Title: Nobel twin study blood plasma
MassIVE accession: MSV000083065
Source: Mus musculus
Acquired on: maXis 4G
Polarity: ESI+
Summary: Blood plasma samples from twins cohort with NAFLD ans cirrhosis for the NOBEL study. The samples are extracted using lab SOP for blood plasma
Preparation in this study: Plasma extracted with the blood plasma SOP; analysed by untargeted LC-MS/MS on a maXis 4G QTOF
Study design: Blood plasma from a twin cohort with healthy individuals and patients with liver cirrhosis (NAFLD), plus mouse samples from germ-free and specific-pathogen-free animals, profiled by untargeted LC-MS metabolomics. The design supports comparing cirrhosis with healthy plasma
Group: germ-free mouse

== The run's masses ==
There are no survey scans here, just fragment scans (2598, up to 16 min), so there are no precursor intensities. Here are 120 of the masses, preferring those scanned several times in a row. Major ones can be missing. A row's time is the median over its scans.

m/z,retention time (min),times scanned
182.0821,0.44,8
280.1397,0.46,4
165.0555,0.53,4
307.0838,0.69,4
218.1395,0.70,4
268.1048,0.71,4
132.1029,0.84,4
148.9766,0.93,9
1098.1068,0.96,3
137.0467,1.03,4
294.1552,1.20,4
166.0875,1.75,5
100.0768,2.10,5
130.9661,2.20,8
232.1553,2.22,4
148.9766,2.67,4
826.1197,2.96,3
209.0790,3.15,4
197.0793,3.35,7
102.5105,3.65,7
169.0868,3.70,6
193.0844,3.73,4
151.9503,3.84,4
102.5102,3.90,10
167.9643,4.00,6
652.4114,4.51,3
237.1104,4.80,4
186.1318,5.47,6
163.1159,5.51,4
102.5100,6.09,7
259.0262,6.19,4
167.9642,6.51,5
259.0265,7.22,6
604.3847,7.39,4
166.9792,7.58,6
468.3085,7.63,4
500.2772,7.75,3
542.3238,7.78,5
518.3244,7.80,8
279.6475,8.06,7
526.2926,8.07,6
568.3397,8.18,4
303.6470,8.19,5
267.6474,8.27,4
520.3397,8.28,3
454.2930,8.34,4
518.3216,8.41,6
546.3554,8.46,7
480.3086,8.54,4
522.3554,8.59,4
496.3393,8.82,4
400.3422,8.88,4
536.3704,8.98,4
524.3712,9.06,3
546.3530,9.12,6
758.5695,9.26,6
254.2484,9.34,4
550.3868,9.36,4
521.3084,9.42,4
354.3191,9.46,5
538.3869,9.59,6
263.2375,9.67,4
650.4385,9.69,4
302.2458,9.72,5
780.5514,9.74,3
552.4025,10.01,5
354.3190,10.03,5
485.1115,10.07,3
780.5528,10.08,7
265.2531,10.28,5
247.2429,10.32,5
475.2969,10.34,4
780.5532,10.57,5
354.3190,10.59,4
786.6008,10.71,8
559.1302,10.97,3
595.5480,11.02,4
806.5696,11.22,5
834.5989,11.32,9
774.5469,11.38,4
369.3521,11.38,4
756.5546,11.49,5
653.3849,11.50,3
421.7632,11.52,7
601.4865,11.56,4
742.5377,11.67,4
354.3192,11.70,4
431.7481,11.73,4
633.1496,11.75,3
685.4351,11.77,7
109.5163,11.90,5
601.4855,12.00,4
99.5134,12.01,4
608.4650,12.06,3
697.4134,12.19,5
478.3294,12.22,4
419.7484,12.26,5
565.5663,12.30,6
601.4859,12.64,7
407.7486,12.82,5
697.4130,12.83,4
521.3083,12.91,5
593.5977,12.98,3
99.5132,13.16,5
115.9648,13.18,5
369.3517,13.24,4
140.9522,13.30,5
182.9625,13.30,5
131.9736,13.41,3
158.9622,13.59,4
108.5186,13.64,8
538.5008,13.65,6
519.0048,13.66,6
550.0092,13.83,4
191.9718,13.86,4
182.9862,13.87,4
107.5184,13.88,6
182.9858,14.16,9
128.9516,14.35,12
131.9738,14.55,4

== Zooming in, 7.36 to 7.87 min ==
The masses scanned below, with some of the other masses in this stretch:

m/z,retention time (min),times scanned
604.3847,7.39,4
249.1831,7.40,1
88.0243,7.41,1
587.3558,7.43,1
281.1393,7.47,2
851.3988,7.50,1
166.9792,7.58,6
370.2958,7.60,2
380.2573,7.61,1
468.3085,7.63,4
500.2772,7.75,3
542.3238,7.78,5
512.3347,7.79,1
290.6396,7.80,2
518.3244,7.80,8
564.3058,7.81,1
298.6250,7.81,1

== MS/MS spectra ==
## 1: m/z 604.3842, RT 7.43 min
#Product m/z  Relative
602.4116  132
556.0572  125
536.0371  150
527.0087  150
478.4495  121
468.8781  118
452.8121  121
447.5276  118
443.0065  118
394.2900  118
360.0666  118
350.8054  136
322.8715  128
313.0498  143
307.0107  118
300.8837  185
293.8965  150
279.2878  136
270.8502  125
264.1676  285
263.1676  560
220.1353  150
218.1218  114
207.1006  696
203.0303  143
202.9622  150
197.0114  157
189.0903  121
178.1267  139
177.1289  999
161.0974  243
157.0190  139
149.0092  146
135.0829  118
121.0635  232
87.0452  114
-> Best ion formula, uncertain: C34H54NO8+.

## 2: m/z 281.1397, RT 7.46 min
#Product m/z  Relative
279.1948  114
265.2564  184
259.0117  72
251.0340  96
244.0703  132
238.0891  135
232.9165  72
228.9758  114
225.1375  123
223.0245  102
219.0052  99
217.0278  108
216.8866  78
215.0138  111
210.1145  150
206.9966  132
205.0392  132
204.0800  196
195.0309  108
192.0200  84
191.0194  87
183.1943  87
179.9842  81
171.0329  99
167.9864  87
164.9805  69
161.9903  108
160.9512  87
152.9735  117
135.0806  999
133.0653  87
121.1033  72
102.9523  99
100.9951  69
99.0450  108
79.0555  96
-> Ion formula C15H21O5+; adduct and structure open. A better scan would help confirm this. Much of the strong signal is not assigned to this ion.

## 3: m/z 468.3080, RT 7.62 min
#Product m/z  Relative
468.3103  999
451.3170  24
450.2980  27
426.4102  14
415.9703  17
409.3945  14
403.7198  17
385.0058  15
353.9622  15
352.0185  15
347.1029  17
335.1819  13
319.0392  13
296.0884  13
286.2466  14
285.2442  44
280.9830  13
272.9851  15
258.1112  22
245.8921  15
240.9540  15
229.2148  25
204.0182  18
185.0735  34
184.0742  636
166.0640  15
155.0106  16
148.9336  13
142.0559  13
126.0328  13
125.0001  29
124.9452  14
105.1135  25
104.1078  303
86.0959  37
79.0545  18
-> Fragments are those of a lysophosphatidylcholine. Mass fits LPC 14:0, C22H46NO7P, as [M+H]+. Branching and the place of the chain on the backbone are not determined.
Fragment ions:
468.3103 C22H47NO7P+ (precursor)
450.2980 C22H45NO6P+ (loss of H2O)
285.2442 C17H33O3+ (loss of C5H14NO4P)
184.0742 C5H15NO4P+
125.0001 C2H6O4P+
104.1078 C5H14NO+
86.0959 C5H12N+

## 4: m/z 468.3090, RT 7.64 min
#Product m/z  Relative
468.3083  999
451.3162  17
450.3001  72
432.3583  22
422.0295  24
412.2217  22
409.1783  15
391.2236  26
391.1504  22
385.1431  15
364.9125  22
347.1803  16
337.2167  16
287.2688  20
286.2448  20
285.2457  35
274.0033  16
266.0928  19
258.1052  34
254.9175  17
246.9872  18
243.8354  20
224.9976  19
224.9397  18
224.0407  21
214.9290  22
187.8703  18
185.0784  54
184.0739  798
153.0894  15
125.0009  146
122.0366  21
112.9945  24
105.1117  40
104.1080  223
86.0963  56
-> Fragments are those of a lysophosphatidylcholine. Mass fits LPC 14:0, C22H46NO7P, as [M+H]+.
Fragment ions:
468.3083 C22H47NO7P+ (precursor)
450.3001 C22H45NO6P+ (loss of H2O)
184.0739 C5H15NO4P+
125.0009 C2H6O4P+
104.1080 C5H14NO+
86.0963 C5H12N+

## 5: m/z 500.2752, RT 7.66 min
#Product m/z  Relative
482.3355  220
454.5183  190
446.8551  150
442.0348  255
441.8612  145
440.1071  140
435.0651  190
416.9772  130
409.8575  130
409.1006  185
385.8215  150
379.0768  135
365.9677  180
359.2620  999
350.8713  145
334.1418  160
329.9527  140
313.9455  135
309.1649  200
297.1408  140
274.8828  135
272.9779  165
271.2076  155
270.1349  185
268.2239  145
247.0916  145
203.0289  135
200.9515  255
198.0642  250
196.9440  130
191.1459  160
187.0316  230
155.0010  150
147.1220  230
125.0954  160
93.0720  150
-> Level 3: LPE 20:5 | C25H42NO7P | [M+H]+.
Fragment ions:
359.2620 C23H35O3+ (loss of C2H8NO4P)
334.1418 C14H25NO6P+ (loss of C11H18O)
271.2076 C19H27O+

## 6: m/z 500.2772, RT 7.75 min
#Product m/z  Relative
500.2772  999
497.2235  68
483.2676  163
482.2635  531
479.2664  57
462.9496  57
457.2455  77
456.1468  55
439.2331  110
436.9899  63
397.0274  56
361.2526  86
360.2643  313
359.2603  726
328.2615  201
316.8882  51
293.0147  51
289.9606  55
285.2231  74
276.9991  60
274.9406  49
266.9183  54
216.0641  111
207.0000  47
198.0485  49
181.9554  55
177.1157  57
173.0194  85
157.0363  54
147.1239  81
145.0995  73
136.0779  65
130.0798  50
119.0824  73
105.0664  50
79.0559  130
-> [M+H]+ of LPE 20:5, C25H42NO7P (rule-based lipid annotation).
Fragment ions:
500.2772 C25H43NO7P+ (precursor)
361.2526 C19H38O4P+ (loss of C6H5NO3)
359.2603 C23H35O3+ (loss of C2H8NO4P)
285.2231 C20H29O+
216.0641 C5H15NO6P+

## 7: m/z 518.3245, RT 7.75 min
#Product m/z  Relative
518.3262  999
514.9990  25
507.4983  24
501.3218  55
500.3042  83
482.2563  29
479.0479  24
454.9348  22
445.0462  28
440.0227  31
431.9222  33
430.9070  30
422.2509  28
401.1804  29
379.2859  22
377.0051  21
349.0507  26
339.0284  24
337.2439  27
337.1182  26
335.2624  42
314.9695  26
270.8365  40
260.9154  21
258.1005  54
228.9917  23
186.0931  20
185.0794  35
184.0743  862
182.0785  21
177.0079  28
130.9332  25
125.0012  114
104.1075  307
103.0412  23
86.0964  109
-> [M+H]+ of LPC 18:3, C26H48NO7P (rule-based lipid annotation).
Fragment ions:
518.3262 C26H49NO7P+ (precursor)
184.0743 C5H15NO4P+
125.0012 C2H6O4P+
104.1075 C5H14NO+
86.0964 C5H12N+

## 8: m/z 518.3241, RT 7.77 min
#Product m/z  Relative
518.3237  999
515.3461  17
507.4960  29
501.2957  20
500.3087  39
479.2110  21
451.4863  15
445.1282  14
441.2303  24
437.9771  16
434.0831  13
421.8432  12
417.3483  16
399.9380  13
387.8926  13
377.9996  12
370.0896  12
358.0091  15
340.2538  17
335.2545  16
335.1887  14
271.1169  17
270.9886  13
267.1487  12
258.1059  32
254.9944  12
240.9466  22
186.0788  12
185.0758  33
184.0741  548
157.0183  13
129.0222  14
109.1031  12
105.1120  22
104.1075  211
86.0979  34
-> LPC 18:3, C26H48NO7P, [M+H]+; lysophosphatidylcholine by its class-specific fragments.
Fragment ions:
518.3237 C26H49NO7P+ (precursor)
184.0741 C5H15NO4P+
104.1075 C5H14NO+

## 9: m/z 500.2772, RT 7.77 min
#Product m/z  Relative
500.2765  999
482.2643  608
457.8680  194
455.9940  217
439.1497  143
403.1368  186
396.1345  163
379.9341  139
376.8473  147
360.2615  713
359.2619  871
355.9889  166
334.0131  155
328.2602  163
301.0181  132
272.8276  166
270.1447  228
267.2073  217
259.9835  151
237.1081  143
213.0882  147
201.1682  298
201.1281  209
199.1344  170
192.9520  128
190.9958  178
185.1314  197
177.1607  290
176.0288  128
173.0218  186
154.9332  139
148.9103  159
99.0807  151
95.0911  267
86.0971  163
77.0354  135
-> lysophosphatidylethanolamine; LPE 20:5; C25H42NO7P; [M+H]+.
Fragment ions:
500.2765 C25H43NO7P+ (precursor)
359.2619 C23H35O3+ (loss of C2H8NO4P)
201.1281 C14H17O+
199.1344 C11H19O3+
173.0218 C3H10O6P+
99.0807 C6H11O+

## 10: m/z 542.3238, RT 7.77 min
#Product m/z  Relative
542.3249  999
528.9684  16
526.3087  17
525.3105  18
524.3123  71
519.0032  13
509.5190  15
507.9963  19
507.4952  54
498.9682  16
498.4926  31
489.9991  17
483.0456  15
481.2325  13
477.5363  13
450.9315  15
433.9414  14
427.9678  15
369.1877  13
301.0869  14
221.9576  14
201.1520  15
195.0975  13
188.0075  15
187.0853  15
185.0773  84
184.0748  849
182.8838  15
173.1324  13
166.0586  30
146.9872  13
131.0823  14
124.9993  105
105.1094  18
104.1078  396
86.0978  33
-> lysophosphatidylcholine; LPC 20:5; C28H48NO7P; [M+H]+.
Fragment ions:
542.3249 C28H49NO7P+ (precursor)
184.0748 C5H15NO4P+
104.1078 C5H14NO+

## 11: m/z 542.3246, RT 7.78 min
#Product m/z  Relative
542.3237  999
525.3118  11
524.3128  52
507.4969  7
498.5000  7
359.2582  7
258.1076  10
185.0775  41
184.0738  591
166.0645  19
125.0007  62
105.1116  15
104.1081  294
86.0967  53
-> Fragments are those of a lysophosphatidylcholine. Mass fits LPC 20:5, C28H48NO7P, as [M+H]+.
Fragment ions:
542.3237 C28H49NO7P+ (precursor)
184.0738 C5H15NO4P+
125.0007 C2H6O4P+
104.1081 C5H14NO+
86.0967 C5H12N+

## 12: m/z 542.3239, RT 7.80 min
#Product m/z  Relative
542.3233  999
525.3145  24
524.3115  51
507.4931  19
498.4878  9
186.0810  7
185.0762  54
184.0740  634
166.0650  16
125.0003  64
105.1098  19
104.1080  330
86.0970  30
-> lysophosphatidylcholine; LPC 20:5; C28H48NO7P; [M+H]+.
Fragment ions:
542.3233 C28H49NO7P+ (precursor)
184.0740 C5H15NO4P+
125.0003 C2H6O4P+
104.1080 C5H14NO+
86.0970 C5H12N+

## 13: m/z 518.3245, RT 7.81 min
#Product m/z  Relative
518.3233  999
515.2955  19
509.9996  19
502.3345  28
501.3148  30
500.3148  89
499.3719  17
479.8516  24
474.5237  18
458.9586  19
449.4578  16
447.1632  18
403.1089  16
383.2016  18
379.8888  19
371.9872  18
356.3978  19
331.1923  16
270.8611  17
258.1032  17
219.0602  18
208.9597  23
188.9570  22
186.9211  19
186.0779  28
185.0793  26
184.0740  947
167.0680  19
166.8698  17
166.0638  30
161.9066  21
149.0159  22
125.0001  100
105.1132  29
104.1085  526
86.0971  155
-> Level 3: LPC 18:3 | C26H48NO7P | [M+H]+. Double-bond position and branching are not determined.
Fragment ions:
518.3233 C26H49NO7P+ (precursor)
500.3148 C26H47NO6P+ (loss of H2O)
184.0740 C5H15NO4P+
125.0001 C2H6O4P+
104.1085 C5H14NO+
86.0971 C5H12N+

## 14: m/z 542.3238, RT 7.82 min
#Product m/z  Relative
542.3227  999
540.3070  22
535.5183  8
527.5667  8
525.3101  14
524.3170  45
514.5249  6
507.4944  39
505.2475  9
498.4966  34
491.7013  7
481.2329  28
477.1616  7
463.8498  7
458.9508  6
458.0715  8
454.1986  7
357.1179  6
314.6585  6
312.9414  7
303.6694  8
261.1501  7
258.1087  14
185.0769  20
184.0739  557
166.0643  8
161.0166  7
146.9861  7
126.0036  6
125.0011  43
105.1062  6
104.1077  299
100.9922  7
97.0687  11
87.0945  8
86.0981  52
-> Level 3: LPC 20:5 | C28H48NO7P | [M+H]+.
Fragment ions:
542.3227 C28H49NO7P+ (precursor)
524.3170 C28H47NO6P+ (loss of H2O)
184.0739 C5H15NO4P+
125.0011 C2H6O4P+
104.1077 C5H14NO+

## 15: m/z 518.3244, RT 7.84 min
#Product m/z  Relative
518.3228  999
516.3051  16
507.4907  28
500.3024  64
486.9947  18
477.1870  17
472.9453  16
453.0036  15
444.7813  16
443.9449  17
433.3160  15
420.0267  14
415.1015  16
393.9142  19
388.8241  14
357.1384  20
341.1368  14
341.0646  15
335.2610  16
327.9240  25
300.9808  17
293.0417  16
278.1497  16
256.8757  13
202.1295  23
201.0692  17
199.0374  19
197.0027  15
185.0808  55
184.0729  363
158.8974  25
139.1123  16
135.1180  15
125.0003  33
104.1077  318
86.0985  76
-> Lipid: LPC 18:3 (C26H48NO7P, [M+H]+). The chain is known only by its carbons and double bonds.
Fragment ions:
518.3228 C26H49NO7P+ (precursor)
335.2610 C21H35O3+ (loss of C5H14NO4P)
201.0692 C9H14O3P+
199.0374 C5H12O6P+
185.0808 C9H13O4+
139.1123 C9H15O+
135.1180 C10H15+
125.0003 C2H6O4P+
104.1077 C5H14NO+

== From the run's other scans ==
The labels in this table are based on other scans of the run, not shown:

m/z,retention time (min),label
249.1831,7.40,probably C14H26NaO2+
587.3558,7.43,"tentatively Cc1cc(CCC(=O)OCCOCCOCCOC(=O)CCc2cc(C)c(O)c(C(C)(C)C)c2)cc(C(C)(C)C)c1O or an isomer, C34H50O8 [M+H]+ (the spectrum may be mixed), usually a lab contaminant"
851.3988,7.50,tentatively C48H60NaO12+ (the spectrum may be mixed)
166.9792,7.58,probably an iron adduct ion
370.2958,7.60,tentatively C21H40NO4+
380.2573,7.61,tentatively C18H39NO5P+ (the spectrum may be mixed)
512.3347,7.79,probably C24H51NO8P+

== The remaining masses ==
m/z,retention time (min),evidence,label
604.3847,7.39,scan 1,tentatively C34H54NO8+
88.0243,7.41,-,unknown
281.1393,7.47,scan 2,probably C15H21O5+ (the spectrum may be mixed)
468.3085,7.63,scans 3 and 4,"LPC 14:0, C22H46NO7P [M+H]+"
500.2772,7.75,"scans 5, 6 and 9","LPE 20:5, C25H42NO7P [M+H]+"
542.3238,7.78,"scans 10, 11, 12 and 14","LPC 20:5, C28H48NO7P [M+H]+"
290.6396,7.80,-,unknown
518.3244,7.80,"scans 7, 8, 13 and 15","LPC 18:3, C26H48NO7P [M+H]+"
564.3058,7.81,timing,probably [M+Na]+ of the molecule that gives 542.3238 (LPC 20:5)
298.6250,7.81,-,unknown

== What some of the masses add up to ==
- At 7.78 min, 2 masses probably come from one molecule, LPC 20:5 (C28H48NO7P): 542.3238 [M+H]+ and 564.3058 [M+Na]+.